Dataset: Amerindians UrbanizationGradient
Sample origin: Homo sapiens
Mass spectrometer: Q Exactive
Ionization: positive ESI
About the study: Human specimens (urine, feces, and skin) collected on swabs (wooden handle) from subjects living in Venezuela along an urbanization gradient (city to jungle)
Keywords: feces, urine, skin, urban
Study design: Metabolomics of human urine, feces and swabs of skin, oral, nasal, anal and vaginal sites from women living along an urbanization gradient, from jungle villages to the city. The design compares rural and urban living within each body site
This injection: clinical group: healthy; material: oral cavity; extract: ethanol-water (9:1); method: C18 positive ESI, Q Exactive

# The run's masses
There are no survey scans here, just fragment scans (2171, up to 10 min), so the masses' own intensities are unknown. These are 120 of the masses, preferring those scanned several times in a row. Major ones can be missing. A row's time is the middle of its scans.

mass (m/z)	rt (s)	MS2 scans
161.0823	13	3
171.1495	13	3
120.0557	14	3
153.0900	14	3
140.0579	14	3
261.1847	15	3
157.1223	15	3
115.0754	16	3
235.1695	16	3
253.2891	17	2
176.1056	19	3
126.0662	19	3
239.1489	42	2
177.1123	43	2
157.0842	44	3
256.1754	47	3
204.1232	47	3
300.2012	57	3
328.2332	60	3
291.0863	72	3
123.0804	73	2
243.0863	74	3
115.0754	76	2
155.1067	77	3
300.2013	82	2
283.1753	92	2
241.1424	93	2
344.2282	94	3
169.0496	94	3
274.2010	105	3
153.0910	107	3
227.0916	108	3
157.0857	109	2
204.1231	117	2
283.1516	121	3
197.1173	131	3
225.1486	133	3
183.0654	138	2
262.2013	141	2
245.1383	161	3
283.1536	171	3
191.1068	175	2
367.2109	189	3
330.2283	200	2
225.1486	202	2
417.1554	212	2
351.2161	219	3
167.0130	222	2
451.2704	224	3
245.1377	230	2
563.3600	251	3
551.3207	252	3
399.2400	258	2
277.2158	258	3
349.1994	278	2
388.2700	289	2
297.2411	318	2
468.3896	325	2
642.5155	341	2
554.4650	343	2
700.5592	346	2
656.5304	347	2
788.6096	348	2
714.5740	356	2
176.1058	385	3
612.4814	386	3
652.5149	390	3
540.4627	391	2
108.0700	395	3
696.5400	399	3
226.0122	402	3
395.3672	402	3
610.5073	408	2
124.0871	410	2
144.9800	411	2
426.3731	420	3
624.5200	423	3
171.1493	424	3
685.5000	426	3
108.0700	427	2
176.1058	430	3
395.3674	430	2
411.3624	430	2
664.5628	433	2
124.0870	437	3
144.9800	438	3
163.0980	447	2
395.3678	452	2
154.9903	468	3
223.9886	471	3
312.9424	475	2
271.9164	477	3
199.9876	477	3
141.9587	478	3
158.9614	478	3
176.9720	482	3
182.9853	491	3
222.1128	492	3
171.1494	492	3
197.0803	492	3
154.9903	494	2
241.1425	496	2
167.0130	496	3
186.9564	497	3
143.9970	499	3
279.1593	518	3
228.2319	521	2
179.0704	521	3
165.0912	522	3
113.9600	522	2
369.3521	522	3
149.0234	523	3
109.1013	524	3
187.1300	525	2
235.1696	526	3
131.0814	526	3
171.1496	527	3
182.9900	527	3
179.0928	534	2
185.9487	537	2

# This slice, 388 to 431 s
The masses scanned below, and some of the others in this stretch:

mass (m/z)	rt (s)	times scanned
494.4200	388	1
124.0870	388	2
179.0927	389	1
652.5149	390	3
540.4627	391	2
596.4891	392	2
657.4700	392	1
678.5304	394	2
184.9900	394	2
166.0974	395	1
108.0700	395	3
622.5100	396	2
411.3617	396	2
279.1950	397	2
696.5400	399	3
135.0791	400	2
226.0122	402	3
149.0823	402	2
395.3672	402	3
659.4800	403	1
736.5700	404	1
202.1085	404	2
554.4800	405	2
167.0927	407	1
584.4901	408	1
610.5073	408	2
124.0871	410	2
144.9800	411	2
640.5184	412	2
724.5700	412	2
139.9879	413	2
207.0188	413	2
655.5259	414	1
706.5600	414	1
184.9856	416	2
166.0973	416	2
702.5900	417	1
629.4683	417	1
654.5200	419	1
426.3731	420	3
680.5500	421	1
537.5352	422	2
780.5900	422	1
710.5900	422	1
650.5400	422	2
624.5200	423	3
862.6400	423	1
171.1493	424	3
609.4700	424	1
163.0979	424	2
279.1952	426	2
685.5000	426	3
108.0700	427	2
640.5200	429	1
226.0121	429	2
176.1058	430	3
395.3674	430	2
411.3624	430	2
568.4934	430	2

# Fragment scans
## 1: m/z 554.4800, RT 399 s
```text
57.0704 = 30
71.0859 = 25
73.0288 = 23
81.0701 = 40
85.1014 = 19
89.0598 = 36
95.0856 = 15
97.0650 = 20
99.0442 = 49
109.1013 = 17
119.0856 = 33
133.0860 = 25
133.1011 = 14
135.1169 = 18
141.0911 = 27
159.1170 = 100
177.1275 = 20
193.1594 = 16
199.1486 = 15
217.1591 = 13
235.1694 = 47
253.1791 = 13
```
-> Tentative composition C33H64NO5+. Another ion of the same compound would help confirm this.
Fragment ions: 57.0704 = C4H9+; 71.0859 = C5H11+; 73.0288 = C3H5O2+; 81.0701 = C6H9+; 85.1014 = C6H13+; 95.0856 = C7H11+; 97.0650 = C6H9O+; 99.0442 = C5H7O2+; 109.1013 = C8H13+; 119.0856 = C9H11+; 135.1169 = C10H15+; 141.0911 = C8H13O2+; 159.1170 = C12H15+; 177.1275 = C12H17O+; 193.1594 = C13H21O+; 199.1486 = C15H19+; 217.1591 = C15H21O+; 235.1694 = C15H23O2+; 253.1791 = C15H25O3+

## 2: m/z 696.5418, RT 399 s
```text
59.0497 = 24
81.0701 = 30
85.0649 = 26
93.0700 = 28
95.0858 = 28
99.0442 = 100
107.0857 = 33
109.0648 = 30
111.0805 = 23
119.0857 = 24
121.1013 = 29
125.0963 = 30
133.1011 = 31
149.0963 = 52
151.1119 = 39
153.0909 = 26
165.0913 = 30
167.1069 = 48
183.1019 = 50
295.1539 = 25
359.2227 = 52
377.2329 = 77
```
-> Tentative composition C40H74NO8+. Another ion of the same compound would help confirm this.
Fragment ions: 59.0497 = C3H7O+; 81.0701 = C6H9+; 85.0649 = C5H9O+; 93.0700 = C7H9+; 95.0858 = C7H11+; 99.0442 = C5H7O2+; 107.0857 = C8H11+; 109.0648 = C7H9O+; 111.0805 = C7H11O+; 119.0857 = C9H11+; 149.0963 = C10H13O+; 151.1119 = C10H15O+; 153.0909 = C9H13O2+; 165.0913 = C10H13O2+; 167.1069 = C10H15O2+; 183.1019 = C10H15O3+; 295.1539 = C16H23O5+; 359.2227 = C22H31O4+; 377.2329 = C22H33O5+

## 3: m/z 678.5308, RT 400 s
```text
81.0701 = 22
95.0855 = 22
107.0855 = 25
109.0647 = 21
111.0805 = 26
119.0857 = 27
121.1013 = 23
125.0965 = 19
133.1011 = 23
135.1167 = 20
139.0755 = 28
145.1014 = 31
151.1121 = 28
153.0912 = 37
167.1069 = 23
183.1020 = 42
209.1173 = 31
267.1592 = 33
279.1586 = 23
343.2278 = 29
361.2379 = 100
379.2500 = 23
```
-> Likely formula C40H68O7 ([M+NH4]+, ion C40H72NO7+).
Fragment ions: 81.0701 = C6H9+; 95.0855 = C7H11+; 107.0855 = C8H11+; 109.0647 = C7H9O+; 111.0805 = C7H11O+; 119.0857 = C9H11+; 135.1167 = C10H15+; 139.0755 = C8H11O2+; 145.1014 = C11H13+; 151.1121 = C10H15O+; 153.0912 = C9H13O2+; 167.1069 = C10H15O2+; 183.1020 = C10H15O3+; 209.1173 = C12H17O3+; 267.1592 = C15H23O4+; 279.1586 = C16H23O4+; 343.2278 = C22H31O3+; 361.2379 = C22H33O4+; 379.2500 = C22H35O5+

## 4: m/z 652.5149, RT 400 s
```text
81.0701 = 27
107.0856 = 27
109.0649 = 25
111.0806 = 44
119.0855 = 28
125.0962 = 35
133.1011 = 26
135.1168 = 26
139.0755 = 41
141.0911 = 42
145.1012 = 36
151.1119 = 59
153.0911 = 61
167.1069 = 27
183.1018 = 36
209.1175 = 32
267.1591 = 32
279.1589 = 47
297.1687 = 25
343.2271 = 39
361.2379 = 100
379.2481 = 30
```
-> Likely formula C38H66O7 ([M+NH4]+, ion C38H70NO7+).
Fragment ions: 81.0701 = C6H9+; 107.0856 = C8H11+; 109.0649 = C7H9O+; 111.0806 = C7H11O+; 119.0855 = C9H11+; 135.1168 = C10H15+; 139.0755 = C8H11O2+; 141.0911 = C8H13O2+; 145.1012 = C11H13+; 151.1119 = C10H15O+; 153.0911 = C9H13O2+; 167.1069 = C10H15O2+; 183.1018 = C10H15O3+; 209.1175 = C12H17O3+; 267.1591 = C15H23O4+; 279.1589 = C16H23O4+; 297.1687 = C16H25O5+; 343.2271 = C22H31O3+; 379.2481 = C22H35O5+

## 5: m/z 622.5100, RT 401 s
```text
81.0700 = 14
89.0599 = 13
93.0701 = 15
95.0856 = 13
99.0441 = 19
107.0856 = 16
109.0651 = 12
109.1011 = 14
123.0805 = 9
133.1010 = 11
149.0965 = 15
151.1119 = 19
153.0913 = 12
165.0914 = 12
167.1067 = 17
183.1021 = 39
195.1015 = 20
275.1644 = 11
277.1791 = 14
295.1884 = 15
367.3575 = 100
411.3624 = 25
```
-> Fragments with one fitting formula: 149.0965 C10H13O+, 109.1011 C8H13+, 109.0651 C7H9O+, 107.0856 C8H11+, 95.0856 C7H11+, 93.0701 C7H9+, 89.0599 C4H9O2+, 81.0700 C6H9+. No confident formula. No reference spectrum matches.

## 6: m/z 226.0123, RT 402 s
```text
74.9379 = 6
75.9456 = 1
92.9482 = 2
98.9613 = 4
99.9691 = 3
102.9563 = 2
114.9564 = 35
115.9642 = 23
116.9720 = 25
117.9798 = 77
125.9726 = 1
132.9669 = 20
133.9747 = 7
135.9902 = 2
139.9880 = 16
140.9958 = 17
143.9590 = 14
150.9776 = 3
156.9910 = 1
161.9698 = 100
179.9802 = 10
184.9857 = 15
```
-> Reads as inorganic or metal-containing ion.

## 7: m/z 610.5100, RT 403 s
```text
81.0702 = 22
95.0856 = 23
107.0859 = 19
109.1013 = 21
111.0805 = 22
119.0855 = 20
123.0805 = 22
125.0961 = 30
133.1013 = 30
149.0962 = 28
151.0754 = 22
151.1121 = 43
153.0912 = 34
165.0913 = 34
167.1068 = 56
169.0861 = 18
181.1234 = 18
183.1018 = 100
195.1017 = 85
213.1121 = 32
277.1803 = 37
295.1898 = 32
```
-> Fragments with one fitting formula: 151.1121 C10H15O+, 119.0855 C9H11+, 109.1013 C8H13+, 107.0859 C8H11+, 95.0856 C7H11+, 81.0702 C6H9+. No confident formula. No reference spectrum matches.

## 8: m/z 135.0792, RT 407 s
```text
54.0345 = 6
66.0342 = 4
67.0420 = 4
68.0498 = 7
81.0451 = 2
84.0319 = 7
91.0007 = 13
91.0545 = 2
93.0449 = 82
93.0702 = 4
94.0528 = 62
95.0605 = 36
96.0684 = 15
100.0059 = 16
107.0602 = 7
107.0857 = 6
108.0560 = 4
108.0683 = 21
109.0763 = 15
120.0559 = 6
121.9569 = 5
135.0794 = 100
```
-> Losses from the precursor: HCN to 108.0683. Fragments with one fitting formula: 107.0857 C8H11+, 107.0602 C6H7N2+, 95.0605 C5H7N2+, 93.0449 C5H5N2+, 68.0498 C4H6N+. No confident formula. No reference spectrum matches.

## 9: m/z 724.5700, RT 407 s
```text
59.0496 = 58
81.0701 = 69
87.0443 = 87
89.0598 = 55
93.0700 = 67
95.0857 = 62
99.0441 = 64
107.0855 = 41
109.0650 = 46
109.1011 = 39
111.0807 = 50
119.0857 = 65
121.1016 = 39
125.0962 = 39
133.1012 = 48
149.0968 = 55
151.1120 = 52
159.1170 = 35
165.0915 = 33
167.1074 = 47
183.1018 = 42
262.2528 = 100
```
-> Tentatively the lipid HexCer 36:3;O2 (C42H77NO8, [M+H]+).
Fragment ions: 59.0496 = C3H7O+; 81.0701 = C6H9+; 87.0443 = C4H7O2+; 93.0700 = C7H9+; 95.0857 = C7H11+; 99.0441 = C5H7O2+; 107.0855 = C8H11+; 109.0650 = C7H9O+; 109.1011 = C8H13+; 111.0807 = C7H11O+; 119.0857 = C9H11+; 149.0968 = C10H13O+; 151.1120 = C10H15O+; 159.1170 = C12H15+; 165.0915 = C10H13O2+; 167.1074 = C10H15O2+; 183.1018 = C10H15O3+; 262.2528 = C18H32N+

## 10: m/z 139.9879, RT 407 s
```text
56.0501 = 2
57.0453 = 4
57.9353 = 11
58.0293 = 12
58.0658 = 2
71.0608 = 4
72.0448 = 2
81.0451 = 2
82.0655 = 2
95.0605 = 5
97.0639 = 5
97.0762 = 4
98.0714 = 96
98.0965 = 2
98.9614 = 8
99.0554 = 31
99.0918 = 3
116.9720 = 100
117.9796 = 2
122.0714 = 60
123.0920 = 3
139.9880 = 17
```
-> Reads as inorganic or metal-containing ion. A better scan would help confirm this.

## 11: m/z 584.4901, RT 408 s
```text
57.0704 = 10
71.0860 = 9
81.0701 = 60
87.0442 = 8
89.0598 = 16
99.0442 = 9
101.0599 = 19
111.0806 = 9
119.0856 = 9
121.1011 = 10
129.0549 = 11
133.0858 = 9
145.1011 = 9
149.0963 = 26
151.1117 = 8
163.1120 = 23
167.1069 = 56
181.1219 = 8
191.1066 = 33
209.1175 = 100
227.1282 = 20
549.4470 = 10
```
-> Ranked ion formulas (unconfirmed): C34H66NO6+ 0.58. Top candidate: [M+NH4]+ of C34H62O6. Under C34H66NO6+: fragment formulas: 227.1282 C12H19O4+, 209.1175 C12H17O3+, 191.1066 C12H15O2+, 181.1219 C11H17O2+, 167.1069 C10H15O2+, 163.1120 C11H15O+, 151.1117 C10H15O+, 149.0963 C10H13O+, 145.1011 C11H13+, 129.0549 C6H9O3+, 119.0856 C9H11+, 111.0806 C7H11O+, 101.0599 C5H9O2+, 99.0442 C5H7O2+, 87.0442 C4H7O2+, 81.0701 C6H9+, 71.0860 C5H11+, 57.0704 C4H9+. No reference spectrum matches.

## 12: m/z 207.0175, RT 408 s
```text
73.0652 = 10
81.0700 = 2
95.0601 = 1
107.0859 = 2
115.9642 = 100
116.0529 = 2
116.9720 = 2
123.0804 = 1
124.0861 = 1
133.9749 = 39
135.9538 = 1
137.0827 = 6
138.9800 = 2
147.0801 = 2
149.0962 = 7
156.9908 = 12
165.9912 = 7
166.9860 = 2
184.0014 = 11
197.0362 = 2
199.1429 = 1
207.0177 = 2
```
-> Reads as inorganic or metal-containing ion.

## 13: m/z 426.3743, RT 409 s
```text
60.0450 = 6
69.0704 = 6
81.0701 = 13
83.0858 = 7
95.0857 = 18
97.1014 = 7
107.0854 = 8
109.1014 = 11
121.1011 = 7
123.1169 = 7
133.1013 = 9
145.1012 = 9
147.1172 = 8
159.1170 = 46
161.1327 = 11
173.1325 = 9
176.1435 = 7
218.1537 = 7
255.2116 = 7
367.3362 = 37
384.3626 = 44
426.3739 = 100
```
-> Tentative composition C29H48NO+. Likely class: Steroids and steroid derivatives.
Fragment ions: 60.0450 = C2H6NO+; 69.0704 = C5H9+; 81.0701 = C6H9+; 83.0858 = C6H11+; 95.0857 = C7H11+; 97.1014 = C7H13+; 107.0854 = C8H11+; 109.1014 = C8H13+; 123.1169 = C9H15+; 145.1012 = C11H13+; 147.1172 = C11H15+; 159.1170 = C12H15+; 161.1327 = C12H17+; 173.1325 = C13H17+; 176.1435 = C12H18N+; 218.1537 = C14H20NO+; 255.2116 = C19H27+ (C10H21NO lost); 367.3362 = C27H43+ (C2H5NO lost); 384.3626 = C27H46N+ (C2H2O lost); 426.3739 = C29H48NO+ precursor
Candidates, with the chance of each: 0.07 CC(=O)NC1CCC2(C)C(=CC=C3C2CCC2(C)C3CCC2C(C)CCCC(C)C)C1 as [M+H]+; 0.04 CC(=O)NC1CC2C3CCC(C(C)CCCC(C)C)C3(C)CCC2C2(C)CCC(O)CC12O as [M+H-2H2O]+; 0.89 something else

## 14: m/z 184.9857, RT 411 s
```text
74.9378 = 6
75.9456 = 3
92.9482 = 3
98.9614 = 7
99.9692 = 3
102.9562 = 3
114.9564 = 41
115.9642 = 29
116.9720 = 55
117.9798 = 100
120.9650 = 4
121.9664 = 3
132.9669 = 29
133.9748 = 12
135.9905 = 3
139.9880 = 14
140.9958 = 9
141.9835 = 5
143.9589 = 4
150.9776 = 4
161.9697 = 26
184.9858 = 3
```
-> Reads as inorganic or metal-containing ion.

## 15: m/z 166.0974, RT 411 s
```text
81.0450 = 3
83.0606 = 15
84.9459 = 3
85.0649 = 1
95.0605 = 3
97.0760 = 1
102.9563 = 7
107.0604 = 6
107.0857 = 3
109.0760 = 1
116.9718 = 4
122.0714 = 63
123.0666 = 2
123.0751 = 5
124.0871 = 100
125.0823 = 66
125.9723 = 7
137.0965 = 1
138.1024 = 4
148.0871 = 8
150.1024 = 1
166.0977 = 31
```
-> Likely formula C8H11N3O ([M+H]+, ion C8H12N3O+).
Fragment ions: 83.0606 = C4H7N2+ (C4H5NO lost); 107.0604 = C6H7N2+ (C2H5NO lost); 122.0714 = C6H8N3+ (C2H4O lost); 124.0871 = C6H10N3+ (C2H2O lost); 148.0871 = C8H10N3+ (H2O lost); 166.0977 = C8H12N3O+ precursor
Candidates for C8H11N3O [M+H]+, with the chance of each: 0.05 N-[(2-methylpyrimidin-4-yl)methyl]acetamide, CC(=O)NCc1ccnc(C)n1; 0.05 CC(=O)Cc1cnc(C)nc1N (in silico); 0.03 Cc1ncc(CCC=O)c(N)n1 (in silico); 0.87 something else

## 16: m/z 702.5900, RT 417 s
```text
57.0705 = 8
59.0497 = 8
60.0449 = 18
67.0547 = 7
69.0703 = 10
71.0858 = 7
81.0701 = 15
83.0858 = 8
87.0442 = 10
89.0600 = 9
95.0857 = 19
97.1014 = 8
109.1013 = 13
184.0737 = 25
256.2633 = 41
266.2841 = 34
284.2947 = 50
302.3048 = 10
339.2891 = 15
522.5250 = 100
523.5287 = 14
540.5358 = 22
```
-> Probably HexCer 34:0;O2, C40H79NO8, as [M+H]+.
Fragment ions: 57.0705 = C4H9+; 59.0497 = C3H7O+; 60.0449 = C2H6NO+; 67.0547 = C5H7+; 69.0703 = C5H9+; 71.0858 = C5H11+; 81.0701 = C6H9+; 83.0858 = C6H11+; 87.0442 = C4H7O2+; 95.0857 = C7H11+; 97.1014 = C7H13+; 109.1013 = C8H13+; 256.2633 = C16H34NO+; 266.2841 = C18H36N+; 284.2947 = C18H38NO+; 302.3048 = C18H40NO2+; 339.2891 = C21H39O3+; 522.5250 = C34H68NO2+ (C6H12O6 lost); 540.5358 = C34H70NO3+ (C6H10O5 lost)

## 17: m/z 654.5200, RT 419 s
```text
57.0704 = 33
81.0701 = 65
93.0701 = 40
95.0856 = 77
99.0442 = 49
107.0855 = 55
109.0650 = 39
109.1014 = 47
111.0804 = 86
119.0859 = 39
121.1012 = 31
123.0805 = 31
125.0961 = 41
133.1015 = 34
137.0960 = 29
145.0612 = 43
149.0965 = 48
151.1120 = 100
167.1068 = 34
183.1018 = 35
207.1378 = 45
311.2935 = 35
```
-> Fragments with one fitting formula: 151.1120 C10H15O+, 149.0965 C10H13O+, 119.0859 C9H11+, 109.1014 C8H13+, 109.0650 C7H9O+, 107.0855 C8H11+, 99.0442 C5H7O2+, 95.0856 C7H11+, 93.0701 C7H9+, 81.0701 C6H9+, 57.0704 C4H9+. Ranked ion formulas (unconfirmed): C40H68N3O4+ 0.17. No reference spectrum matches.

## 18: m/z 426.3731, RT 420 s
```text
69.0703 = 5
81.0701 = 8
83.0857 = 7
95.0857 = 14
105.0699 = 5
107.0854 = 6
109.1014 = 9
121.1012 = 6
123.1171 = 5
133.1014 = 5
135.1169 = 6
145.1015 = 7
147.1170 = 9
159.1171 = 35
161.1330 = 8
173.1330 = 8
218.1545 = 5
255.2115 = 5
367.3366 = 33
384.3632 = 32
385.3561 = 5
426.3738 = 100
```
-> Tentative composition C29H48NO+.
Fragment ions: 69.0703 = C5H9+; 81.0701 = C6H9+; 83.0857 = C6H11+; 95.0857 = C7H11+; 105.0699 = C8H9+; 107.0854 = C8H11+; 109.1014 = C8H13+; 123.1171 = C9H15+; 135.1169 = C10H15+; 145.1015 = C11H13+; 147.1170 = C11H15+; 159.1171 = C12H15+; 161.1330 = C12H17+; 173.1330 = C13H17+; 218.1545 = C14H20NO+; 255.2115 = C19H27+ (C10H21NO lost); 367.3366 = C27H43+ (C2H5NO lost); 384.3632 = C27H46N+ (C2H2O lost); 426.3738 = C29H48NO+ precursor
Candidates, with the chance of each: 0.07 CC(=O)NC1CCC2(C)C(=CC=C3C2CCC2(C)C3CCC2C(C)CCCC(C)C)C1 as [M+H]+; 0.04 CC(=O)NC1CC2C3CCC(C(C)CCCC(C)C)C3(C)CCC2C2(C)CCC(O)CC12O as [M+H-2H2O]+; 0.89 something else

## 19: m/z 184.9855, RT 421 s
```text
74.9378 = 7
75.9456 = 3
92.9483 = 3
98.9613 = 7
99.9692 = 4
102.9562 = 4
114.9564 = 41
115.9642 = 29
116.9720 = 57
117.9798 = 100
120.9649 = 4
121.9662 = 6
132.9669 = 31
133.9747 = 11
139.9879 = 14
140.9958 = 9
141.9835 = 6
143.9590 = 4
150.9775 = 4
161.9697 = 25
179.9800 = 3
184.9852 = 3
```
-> Reads as inorganic or metal-containing ion.

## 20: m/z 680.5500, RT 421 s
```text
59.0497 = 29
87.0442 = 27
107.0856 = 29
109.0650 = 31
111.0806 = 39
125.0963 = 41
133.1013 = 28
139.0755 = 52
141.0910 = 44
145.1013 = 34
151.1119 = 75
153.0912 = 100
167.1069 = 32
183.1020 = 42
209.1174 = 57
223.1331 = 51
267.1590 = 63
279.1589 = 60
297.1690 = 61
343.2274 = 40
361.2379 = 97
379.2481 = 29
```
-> Fragments with one fitting formula: 145.1013 C11H13+, 111.0806 C7H11O+, 109.0650 C7H9O+, 107.0856 C8H11+, 87.0442 C4H7O2+, 59.0497 C3H7O+. No confident formula. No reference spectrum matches.

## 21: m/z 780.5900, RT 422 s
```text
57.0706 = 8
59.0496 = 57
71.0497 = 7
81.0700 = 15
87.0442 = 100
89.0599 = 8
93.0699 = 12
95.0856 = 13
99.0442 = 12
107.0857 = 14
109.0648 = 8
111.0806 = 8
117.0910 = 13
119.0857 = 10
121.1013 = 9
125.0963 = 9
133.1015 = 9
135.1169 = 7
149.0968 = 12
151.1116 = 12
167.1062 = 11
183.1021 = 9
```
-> Fragments with one fitting formula: 149.0968 C10H13O+, 135.1169 C10H15+, 119.0857 C9H11+, 107.0857 C8H11+, 95.0856 C7H11+, 93.0699 C7H9+, 89.0599 C4H9O2+, 87.0442 C4H7O2+, 81.0700 C6H9+, 71.0497 C4H7O+, 59.0496 C3H7O+, 57.0706 C4H9+. No confident formula. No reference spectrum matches.

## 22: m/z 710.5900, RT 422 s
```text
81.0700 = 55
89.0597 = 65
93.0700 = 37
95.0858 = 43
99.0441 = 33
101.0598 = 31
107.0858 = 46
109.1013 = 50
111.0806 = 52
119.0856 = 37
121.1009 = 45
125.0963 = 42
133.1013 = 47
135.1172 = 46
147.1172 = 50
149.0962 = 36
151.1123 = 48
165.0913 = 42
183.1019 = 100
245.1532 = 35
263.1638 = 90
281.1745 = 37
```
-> Tentative composition C42H80NO7+. Another ion of the same compound would help confirm this.
Fragment ions: 81.0700 = C6H9+; 93.0700 = C7H9+; 95.0858 = C7H11+; 99.0441 = C5H7O2+; 101.0598 = C5H9O2+; 107.0858 = C8H11+; 109.1013 = C8H13+; 111.0806 = C7H11O+; 119.0856 = C9H11+; 135.1172 = C10H15+; 147.1172 = C11H15+; 149.0962 = C10H13O+; 151.1123 = C10H15O+; 165.0913 = C10H13O2+; 183.1019 = C10H15O3+; 245.1532 = C16H21O2+; 263.1638 = C16H23O3+; 281.1745 = C16H25O4+

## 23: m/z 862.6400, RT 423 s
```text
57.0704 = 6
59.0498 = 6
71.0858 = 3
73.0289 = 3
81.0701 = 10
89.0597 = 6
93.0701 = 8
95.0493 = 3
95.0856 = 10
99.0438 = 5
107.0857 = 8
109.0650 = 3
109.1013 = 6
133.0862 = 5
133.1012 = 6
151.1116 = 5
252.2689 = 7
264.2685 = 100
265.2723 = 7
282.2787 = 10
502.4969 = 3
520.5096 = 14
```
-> Fragments with one fitting formula: 109.1013 C8H13+, 107.0857 C8H11+, 95.0856 C7H11+, 93.0701 C7H9+, 89.0597 C4H9O2+, 81.0701 C6H9+, 59.0498 C3H7O+, 57.0704 C4H9+. No confident formula. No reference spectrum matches.

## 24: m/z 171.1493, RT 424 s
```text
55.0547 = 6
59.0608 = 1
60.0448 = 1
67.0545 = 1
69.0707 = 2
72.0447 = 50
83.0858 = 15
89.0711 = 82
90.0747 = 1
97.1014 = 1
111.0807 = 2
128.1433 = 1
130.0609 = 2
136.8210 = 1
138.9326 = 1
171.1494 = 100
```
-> Likely formula C9H18N2O ([M+H]+, ion C9H19N2O+).
Fragment ions: 55.0547 = C4H7+ (C5H12N2O lost); 72.0447 = C3H6NO+ (C6H13N lost); 83.0858 = C6H11+ (C3H8N2O lost); 89.0711 = C3H9N2O+ (C6H10 lost); 171.1494 = C9H19N2O+ precursor
Candidates for C9H18N2O [M+H]+, with the chance of each: 0.28 3-Cyclohexyl-1,1-dimethylurea, CN(C)C(=O)NC1CCCCC1; 0.72 something else

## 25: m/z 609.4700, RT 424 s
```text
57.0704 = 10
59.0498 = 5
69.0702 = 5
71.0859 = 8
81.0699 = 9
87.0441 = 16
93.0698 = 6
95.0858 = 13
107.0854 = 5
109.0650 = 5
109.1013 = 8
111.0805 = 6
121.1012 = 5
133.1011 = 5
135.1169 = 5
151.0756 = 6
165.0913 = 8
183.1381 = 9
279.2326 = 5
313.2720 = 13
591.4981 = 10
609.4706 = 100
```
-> Fragments with one fitting formula: 135.1169 C10H15+, 109.1013 C8H13+, 109.0650 C7H9O+, 107.0854 C8H11+, 95.0858 C7H11+, 93.0698 C7H9+, 87.0441 C4H7O2+, 81.0699 C6H9+, 71.0859 C5H11+, 69.0702 C5H9+, 59.0498 C3H7O+, 57.0704 C4H9+. No confident formula. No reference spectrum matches.

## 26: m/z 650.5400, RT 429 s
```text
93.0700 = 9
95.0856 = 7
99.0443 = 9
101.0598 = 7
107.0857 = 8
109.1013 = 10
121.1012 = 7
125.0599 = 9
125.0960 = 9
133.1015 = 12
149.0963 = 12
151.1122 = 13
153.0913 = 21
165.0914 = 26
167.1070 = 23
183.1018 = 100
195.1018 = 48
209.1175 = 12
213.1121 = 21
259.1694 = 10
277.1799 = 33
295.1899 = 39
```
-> Fragments with one fitting formula: 151.1122 C10H15O+, 149.0963 C10H13O+, 125.0599 C7H9O2+, 109.1013 C8H13+, 107.0857 C8H11+, 99.0443 C5H7O2+, 95.0856 C7H11+, 93.0700 C7H9+. No confident formula. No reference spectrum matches.

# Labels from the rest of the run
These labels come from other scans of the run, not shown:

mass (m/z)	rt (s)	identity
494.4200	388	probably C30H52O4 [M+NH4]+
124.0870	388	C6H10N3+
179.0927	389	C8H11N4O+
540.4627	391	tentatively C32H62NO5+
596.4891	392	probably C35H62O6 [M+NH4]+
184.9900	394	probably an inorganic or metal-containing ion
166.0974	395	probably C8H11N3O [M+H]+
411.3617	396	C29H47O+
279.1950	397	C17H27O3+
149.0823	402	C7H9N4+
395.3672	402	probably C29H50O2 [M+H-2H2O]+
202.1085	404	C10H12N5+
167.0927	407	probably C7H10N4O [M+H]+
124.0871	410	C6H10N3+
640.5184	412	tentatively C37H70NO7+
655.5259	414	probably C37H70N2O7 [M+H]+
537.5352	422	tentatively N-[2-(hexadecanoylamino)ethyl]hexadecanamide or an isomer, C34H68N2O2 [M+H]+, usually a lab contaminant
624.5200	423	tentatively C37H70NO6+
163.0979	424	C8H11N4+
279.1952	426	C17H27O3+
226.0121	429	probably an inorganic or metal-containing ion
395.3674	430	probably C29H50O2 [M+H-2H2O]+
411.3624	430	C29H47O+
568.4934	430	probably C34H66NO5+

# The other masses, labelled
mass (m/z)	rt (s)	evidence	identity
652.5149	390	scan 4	probably C38H66O7 [M+NH4]+
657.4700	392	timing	probably [M+Na]+ of the molecule that gives 652.5149 (C38H66O7)
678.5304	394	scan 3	probably C40H68O7 [M+NH4]+
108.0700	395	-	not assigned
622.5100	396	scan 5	not assigned
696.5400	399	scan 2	tentatively C40H74NO8+
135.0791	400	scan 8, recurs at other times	not assigned (perhaps background, or a peak's tail)
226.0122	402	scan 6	probably an inorganic or metal-containing ion
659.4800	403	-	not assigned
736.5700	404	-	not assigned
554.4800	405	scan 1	tentatively C33H64NO5+
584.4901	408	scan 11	not assigned
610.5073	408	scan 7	not assigned
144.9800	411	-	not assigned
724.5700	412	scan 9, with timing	tentatively HexCer 36:3;O2, C42H77NO8 [M+H]+, though it may just be [M+Na]+ of the molecule that gives 702.5900 (likely HexCer 34:0;O2)
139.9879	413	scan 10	probably an inorganic or metal-containing ion
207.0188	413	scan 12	probably an inorganic or metal-containing ion
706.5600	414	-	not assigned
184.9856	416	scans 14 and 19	probably an inorganic or metal-containing ion
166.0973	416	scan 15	probably C8H11N3O [M+H]+
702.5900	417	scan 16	likely HexCer 34:0;O2, C40H79NO8 [M+H]+
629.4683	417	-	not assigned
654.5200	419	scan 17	not assigned
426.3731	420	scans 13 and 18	tentatively C29H48NO+
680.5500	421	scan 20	not assigned
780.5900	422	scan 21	not assigned
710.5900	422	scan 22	tentatively C42H80NO7+
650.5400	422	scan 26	not assigned
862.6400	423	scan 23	not assigned
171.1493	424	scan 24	probably C9H18N2O [M+H]+
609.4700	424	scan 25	not assigned
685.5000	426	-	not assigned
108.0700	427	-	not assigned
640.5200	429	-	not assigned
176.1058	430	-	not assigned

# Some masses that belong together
- At 390 s, 2 masses probably come from one molecule, C38H66O7: 652.5149 [M+NH4]+ and 657.4700 [M+Na]+.